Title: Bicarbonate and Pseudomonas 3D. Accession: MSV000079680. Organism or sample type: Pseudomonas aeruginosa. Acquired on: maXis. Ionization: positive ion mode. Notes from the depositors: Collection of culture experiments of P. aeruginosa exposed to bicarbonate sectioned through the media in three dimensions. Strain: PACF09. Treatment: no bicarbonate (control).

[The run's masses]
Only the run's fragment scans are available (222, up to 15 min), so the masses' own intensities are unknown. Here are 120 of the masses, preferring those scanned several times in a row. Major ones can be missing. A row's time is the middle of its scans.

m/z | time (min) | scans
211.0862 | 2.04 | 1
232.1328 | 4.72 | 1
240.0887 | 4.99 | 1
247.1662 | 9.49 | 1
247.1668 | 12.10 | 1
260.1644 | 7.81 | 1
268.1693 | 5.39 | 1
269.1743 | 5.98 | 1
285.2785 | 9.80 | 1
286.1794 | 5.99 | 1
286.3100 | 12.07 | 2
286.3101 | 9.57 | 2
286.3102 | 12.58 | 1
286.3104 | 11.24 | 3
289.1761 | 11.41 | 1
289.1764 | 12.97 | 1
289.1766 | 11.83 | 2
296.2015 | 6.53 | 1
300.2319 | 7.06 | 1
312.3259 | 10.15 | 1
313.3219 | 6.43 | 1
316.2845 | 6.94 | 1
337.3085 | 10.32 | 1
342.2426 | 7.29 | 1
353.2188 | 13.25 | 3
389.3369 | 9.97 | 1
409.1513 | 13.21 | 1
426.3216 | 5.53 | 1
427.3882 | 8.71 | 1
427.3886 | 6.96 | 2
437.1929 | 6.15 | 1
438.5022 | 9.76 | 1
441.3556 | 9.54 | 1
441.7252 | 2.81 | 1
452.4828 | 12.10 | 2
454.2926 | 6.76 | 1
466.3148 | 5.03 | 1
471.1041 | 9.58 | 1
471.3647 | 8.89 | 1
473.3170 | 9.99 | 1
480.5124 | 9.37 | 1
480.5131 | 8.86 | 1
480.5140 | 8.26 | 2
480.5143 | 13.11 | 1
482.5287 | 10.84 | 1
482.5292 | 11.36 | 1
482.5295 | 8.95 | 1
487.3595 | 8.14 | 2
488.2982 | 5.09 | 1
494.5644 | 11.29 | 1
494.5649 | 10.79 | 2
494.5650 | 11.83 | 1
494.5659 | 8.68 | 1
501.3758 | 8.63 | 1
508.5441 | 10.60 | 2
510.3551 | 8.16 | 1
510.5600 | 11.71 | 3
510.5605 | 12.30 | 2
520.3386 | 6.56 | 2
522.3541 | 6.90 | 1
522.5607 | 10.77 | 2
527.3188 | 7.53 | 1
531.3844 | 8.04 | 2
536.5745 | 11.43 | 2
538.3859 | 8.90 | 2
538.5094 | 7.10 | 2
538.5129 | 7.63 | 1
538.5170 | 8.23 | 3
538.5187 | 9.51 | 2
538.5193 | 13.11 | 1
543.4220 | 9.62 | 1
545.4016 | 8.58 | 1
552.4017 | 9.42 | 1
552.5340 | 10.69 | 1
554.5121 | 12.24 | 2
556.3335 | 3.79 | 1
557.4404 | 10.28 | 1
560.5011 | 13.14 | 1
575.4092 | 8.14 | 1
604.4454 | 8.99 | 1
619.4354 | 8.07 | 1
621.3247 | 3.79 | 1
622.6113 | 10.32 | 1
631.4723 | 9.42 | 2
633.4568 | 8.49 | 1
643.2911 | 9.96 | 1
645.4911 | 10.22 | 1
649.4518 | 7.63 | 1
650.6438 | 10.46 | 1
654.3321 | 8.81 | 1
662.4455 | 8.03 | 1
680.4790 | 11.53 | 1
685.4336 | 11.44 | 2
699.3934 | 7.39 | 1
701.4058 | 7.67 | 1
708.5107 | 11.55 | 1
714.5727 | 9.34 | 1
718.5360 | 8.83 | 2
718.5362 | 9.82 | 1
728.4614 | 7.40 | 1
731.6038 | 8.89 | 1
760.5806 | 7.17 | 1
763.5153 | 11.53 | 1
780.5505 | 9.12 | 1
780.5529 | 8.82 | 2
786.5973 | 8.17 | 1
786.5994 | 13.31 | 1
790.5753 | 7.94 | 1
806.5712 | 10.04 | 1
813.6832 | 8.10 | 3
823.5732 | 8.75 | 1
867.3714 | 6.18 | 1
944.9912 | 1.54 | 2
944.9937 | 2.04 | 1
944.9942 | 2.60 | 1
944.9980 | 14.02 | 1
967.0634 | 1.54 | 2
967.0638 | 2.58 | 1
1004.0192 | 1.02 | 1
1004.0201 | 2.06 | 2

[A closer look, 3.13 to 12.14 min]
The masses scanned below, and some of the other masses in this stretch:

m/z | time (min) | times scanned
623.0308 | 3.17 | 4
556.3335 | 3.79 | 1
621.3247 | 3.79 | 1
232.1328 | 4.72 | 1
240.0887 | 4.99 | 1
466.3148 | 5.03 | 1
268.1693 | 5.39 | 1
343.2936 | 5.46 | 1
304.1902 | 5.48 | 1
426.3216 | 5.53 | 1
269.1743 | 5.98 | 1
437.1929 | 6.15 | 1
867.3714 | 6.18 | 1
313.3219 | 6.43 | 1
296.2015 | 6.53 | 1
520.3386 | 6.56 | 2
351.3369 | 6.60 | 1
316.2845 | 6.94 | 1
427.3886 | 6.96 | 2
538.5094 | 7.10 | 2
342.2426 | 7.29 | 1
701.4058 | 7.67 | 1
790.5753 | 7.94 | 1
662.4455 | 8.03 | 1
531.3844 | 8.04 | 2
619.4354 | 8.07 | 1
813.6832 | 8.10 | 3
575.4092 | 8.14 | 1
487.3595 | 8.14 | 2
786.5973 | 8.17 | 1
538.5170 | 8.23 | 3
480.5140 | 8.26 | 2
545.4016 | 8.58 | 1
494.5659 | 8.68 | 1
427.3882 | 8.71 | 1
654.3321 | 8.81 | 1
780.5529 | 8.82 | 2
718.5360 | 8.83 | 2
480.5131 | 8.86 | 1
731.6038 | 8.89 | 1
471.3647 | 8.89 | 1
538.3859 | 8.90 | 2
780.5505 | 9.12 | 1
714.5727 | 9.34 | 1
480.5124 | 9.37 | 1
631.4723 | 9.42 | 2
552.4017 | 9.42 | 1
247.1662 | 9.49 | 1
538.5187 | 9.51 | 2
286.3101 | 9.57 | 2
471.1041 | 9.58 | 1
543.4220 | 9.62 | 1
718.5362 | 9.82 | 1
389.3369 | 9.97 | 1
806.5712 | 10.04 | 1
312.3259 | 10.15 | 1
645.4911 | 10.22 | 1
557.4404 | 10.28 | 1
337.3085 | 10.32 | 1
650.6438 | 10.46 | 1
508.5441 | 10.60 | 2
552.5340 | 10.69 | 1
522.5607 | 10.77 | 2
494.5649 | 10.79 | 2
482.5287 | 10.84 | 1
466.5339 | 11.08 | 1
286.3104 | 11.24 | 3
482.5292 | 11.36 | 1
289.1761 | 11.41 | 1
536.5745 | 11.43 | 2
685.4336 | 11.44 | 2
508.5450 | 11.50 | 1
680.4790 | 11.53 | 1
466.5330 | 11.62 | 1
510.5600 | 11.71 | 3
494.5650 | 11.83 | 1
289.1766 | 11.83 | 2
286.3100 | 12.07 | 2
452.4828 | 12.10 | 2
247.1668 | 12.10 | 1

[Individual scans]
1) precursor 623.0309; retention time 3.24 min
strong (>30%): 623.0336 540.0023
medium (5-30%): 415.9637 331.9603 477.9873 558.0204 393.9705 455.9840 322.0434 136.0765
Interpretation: Small ions: 136.0765 C8H10NO+. Often a marker: 136.0765 (tyrosine immonium); isomers are possible. No formula scored well. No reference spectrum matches.

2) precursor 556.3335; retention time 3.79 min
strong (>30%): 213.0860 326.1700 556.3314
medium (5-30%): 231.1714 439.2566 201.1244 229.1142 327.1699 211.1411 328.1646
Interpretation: Tentative composition C26H46N5O8+. A better scan would help confirm this.

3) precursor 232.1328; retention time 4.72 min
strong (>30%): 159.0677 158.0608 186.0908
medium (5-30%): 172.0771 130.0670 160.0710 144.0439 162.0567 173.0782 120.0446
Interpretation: Losses from the precursor: C2H6O to 186.0908. Likely formula C14H17NO2 ([M+H]+, ion C14H18NO2+). A better scan would help confirm this.

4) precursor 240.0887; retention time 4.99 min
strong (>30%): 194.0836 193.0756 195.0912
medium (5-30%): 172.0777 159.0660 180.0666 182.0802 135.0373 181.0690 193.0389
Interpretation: Losses from the precursor: CH2O2 to 194.0836, C2H4O2 to 180.0666. No formula scored well. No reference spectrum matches.

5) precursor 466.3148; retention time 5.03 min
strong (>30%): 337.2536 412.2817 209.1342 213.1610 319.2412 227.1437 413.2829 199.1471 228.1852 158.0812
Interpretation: Losses from the precursor: 3 H2O to 412.2817. [M+H]+ of C26H43NO6, probably glycocholic acid, CC(CCC(=O)NCC(=O)O)C1CCC2C3C(O)CC4CC(O)CCC4(C)C3CC(O)C12C.

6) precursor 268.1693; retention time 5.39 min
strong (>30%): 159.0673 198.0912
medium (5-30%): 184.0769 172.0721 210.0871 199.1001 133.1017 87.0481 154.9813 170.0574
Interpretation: Likely formula C18H21NO ([M+H]+, ion C18H22NO+). Much of the strong signal is not assigned to this ion.

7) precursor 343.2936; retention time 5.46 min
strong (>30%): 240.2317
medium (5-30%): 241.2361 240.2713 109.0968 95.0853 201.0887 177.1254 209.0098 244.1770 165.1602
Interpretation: Tentative composition C19H39N2O3+.

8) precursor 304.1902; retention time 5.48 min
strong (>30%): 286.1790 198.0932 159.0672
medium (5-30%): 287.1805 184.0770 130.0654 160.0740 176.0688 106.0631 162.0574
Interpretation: Losses from the precursor: H2O to 286.1790. Tentative composition C18H26NO3+.

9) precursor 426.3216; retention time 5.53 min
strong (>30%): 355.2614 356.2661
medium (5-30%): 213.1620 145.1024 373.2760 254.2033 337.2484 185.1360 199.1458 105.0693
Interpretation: [M+NH4]+ of C24H40O5; probably cholic acid, CC(CCC(=O)O)C1CCC2C3C(O)CC4CC(O)CCC4(C)C3CC(O)C12C or a near isomer.
Possible structures for C24H40O5 [M+NH4]+ (probability):
cholic acid, CC(CCC(=O)O)C1CCC2C3C(O)CC4CC(O)CCC4(C)C3CC(O)C12C, p=0.25
Muricholic acid, CC(CCC(=O)O)C1CCC2C3C(O)C(O)C4CC(O)CCC4(C)C3CCC12C, p=0.12
avicholic acid, CC(CCC(=O)O)C1C(O)CC2C3C(O)CC4CC(O)CCC4(C)C3CCC21C, p=0.05
CC(CCC(=O)O)C1CCC2C3C(O)CC4CCC(O)CC4(C)C3CC(O)C12C, p=0.04
1beta,3alpha,7alpha-Trihydroxy-5beta-cholan-24-oic Acid, CC(CCC(=O)O)C1CCC2C3C(O)CC4CC(O)CC(O)C4(C)C3CCC12C, p=0.04
something else, p=0.50

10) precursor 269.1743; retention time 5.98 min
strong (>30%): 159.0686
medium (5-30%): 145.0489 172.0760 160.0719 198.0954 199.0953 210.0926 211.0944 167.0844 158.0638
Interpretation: No formula scored well. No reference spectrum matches.

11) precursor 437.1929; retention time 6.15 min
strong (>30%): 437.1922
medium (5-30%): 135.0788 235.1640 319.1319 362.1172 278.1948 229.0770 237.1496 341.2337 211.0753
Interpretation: Tentative composition C24H30NaO6+. A better scan would help confirm this.

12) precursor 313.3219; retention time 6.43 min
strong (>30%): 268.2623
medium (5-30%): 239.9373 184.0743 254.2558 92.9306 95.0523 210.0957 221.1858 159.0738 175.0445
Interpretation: Losses from the precursor: C2H7N to 268.2623. Tentative composition C19H41N2O+. Much of the strong signal is not assigned to this ion.

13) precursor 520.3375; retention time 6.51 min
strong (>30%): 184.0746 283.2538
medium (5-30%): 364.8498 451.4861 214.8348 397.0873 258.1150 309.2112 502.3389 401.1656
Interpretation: Tentative composition C26H51NO7P+.

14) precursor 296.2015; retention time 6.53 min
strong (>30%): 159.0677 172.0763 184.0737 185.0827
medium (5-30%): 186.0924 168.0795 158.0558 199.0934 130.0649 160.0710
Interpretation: Small ions: 130.0649 C9H8N+. No formula scored well. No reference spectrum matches.

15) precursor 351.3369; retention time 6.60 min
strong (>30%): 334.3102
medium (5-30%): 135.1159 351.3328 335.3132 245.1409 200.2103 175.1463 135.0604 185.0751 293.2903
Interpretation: Losses from the precursor: NH3 to 334.3102. Tentatively the lipid FA 18:2 amide of putrescine (C22H42N2O, [M+H]+). Much of the strong signal is not assigned to this ion.

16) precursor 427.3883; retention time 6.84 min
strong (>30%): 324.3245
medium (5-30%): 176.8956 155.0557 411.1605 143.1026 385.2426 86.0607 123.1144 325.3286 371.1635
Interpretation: Tentative composition C25H51N2O3+. A better scan would help confirm this.
Possible structures for C25H50N2O3 [M+H]+ (probability):
carboxymethyl-dimethyl-[3-(octadecanoylamino)propyl]azanium, CCCCCCCCCCCCCCCCCC(=O)NCCC[N+](C)(C)CC(=O)[O-], p=0.26
CC(C)CCCCCCCCCCCCCCC(=O)NCCC[N+](C)(C)CC(=O)[O-], p=0.06
something else, p=0.68

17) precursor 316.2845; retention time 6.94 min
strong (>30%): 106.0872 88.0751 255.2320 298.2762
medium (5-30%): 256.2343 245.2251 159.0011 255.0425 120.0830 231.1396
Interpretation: The ion is C18H38NO3+.

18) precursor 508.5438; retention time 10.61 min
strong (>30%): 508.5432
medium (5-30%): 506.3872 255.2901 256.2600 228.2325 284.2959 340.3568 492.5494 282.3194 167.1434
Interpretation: Tentative composition C34H70NO+. A better scan would help confirm this.

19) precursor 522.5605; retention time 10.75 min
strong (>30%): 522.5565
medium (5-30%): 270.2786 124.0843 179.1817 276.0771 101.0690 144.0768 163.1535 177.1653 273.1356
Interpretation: Tentative composition C35H72NO+. Much of the strong signal is not assigned to this ion.

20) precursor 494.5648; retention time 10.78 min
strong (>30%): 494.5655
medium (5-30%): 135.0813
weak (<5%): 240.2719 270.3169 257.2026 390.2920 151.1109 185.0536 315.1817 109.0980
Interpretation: Tentative composition C34H72N+.

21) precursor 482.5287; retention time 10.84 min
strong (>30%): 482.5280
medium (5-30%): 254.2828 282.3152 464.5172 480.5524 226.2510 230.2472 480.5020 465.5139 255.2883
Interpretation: Losses from the precursor: H2O to 464.5172. Ranked ion formulas (unconfirmed): C32H68NO+, score 0.89. The first would be C32H67NO as [M+H]+. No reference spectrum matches.

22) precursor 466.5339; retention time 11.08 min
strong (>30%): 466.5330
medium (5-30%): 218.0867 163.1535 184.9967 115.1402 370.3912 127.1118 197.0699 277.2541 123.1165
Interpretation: Tentative composition C32H68N+. A better scan would help confirm this.

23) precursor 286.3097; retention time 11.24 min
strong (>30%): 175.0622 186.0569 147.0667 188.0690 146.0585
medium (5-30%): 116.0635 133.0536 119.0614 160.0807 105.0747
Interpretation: No formula scored well. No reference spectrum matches.

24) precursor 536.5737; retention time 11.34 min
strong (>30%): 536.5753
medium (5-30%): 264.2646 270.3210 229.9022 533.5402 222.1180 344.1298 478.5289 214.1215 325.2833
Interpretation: Tentative composition C36H74NO+. A better scan would help confirm this. Much of the strong signal is not assigned to this ion.

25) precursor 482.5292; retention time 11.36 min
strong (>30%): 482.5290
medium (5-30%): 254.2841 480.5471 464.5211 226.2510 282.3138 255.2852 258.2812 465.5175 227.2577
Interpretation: No formula scored well. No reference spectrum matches.

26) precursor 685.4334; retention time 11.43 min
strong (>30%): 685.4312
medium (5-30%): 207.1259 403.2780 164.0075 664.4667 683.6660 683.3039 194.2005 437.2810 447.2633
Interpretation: Tentative composition C42H63NaO4P+. Another ion of the same compound would help confirm this.

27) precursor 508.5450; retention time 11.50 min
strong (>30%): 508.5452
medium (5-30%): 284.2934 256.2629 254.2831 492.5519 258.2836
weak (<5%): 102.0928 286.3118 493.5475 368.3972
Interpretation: Tentative composition C34H70NO+.

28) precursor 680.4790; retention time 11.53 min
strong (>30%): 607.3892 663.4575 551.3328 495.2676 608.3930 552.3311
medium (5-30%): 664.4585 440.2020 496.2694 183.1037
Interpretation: [M+NH4]+ of C42H63O4P; a weak lead is Tris(2,4-di-tert-butylphenyl)phosphate, CC(C)(C)c1ccc(OP(=O)(Oc2ccc(C(C)(C)C)cc2C(C)(C)C)Oc2ccc(C(C)(C)C)cc2C(C)(C)C)c(C(C)(C)C)c1 or something close to it.
Possible structures for C42H63O4P [M+NH4]+ (probability):
Tris(2,4-di-tert-butylphenyl)phosphate, CC(C)(C)c1ccc(OP(=O)(Oc2ccc(C(C)(C)C)cc2C(C)(C)C)Oc2ccc(C(C)(C)C)cc2C(C)(C)C)c(C(C)(C)C)c1, p=0.43
something else, p=0.57

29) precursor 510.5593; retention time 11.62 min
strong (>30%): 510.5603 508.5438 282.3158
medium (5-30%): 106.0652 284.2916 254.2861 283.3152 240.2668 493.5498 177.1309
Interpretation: Tentative composition C34H72NO+.

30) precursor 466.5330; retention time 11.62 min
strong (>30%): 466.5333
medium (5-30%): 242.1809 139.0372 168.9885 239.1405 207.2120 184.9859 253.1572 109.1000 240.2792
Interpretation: Tentative composition C32H68N+. A better scan would help confirm this.

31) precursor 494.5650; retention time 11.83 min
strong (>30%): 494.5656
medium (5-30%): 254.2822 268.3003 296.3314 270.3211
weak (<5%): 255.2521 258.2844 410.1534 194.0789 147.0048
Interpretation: Tentative composition C34H72N+.

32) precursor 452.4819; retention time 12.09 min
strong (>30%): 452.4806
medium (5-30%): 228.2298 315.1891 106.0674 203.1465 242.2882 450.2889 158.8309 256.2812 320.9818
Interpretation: Tentative composition C30H62NO+.

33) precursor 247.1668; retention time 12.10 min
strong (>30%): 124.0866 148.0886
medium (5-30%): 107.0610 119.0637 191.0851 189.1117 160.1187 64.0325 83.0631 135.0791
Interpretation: Tentative composition C12H19N6+. The call may need more than this one scan. Much of the strong signal is not assigned to this ion.

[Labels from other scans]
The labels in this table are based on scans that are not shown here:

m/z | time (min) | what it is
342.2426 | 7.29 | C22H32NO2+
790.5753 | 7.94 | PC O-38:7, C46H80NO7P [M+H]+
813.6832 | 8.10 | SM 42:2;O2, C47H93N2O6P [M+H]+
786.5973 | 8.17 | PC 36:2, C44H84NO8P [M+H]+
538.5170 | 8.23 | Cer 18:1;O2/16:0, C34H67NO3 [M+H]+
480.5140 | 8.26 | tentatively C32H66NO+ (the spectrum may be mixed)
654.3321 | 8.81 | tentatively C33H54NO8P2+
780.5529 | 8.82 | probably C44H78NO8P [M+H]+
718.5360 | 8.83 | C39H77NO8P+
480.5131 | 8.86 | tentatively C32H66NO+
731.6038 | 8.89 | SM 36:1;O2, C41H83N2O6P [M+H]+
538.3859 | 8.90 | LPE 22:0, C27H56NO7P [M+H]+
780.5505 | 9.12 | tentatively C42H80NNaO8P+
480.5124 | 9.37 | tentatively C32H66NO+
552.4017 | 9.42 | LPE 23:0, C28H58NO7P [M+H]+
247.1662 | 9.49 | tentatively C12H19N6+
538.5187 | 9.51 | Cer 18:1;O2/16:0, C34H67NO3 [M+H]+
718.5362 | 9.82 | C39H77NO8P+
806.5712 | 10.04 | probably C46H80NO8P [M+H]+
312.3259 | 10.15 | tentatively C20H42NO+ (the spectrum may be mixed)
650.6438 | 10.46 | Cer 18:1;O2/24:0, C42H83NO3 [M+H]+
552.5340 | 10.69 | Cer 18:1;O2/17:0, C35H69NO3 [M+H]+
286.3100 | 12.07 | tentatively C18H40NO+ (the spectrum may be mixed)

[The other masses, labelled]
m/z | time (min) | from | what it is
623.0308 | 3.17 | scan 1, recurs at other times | unassigned (perhaps background, or a peak's tail)
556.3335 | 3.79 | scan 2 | tentatively C26H46N5O8+
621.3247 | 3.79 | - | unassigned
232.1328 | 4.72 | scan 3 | probably C14H17NO2 [M+H]+
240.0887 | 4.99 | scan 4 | unassigned
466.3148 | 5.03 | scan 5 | likely glycocholic acid, C26H43NO6 [M+H]+
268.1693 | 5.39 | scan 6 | probably C18H21NO [M+H]+ (the spectrum may be mixed)
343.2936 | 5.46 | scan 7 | tentatively C19H39N2O3+
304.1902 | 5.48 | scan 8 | tentatively C18H26NO3+
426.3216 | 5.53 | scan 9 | likely cholic acid or an isomer, C24H40O5 [M+NH4]+
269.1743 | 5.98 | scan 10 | unassigned
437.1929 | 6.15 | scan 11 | tentatively C24H30NaO6+
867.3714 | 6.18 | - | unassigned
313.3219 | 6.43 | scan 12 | tentatively C19H41N2O+ (the spectrum may be mixed)
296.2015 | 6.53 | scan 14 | unassigned
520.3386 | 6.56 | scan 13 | tentatively C26H51NO7P+
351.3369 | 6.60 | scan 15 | tentatively FA 18:2 amide of putrescine, C22H42N2O [M+H]+ (the spectrum may be mixed)
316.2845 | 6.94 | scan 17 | probably C18H38NO3+
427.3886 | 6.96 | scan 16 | tentatively C25H51N2O3+
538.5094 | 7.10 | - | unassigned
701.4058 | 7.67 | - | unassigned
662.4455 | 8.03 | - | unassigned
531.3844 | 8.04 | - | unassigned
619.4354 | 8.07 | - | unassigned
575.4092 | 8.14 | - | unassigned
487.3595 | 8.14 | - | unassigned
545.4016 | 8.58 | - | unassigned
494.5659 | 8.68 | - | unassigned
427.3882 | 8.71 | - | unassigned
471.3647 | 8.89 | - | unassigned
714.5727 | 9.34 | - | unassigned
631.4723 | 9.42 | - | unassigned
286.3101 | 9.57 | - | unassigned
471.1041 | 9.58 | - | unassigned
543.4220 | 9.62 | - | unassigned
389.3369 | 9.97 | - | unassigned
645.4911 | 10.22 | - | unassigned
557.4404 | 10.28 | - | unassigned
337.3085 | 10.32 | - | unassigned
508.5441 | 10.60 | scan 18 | tentatively C34H70NO+
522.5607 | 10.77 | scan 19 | tentatively C35H72NO+ (the spectrum may be mixed)
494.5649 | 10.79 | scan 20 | tentatively C34H72N+
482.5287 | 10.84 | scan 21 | unassigned
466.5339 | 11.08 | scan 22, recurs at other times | tentatively C32H68N+ (perhaps background, or a peak's tail)
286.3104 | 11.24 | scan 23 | unassigned
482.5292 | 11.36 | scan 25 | unassigned
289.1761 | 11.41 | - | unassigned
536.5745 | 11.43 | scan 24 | tentatively C36H74NO+ (the spectrum may be mixed)
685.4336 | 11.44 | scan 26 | tentatively C42H63NaO4P+
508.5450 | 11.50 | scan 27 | tentatively C34H70NO+
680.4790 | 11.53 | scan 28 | tentatively Tris(2,4-di-tert-butylphenyl)phosphate or an isomer, C42H63O4P [M+NH4]+, usually a lab contaminant
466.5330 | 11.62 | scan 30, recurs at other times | tentatively C32H68N+ (perhaps background, or a peak's tail)
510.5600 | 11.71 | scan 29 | tentatively C34H72NO+
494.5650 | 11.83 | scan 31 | tentatively C34H72N+
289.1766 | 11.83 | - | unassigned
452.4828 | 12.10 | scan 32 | tentatively C30H62NO+
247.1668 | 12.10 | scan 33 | tentatively C12H19N6+ (the spectrum may be mixed)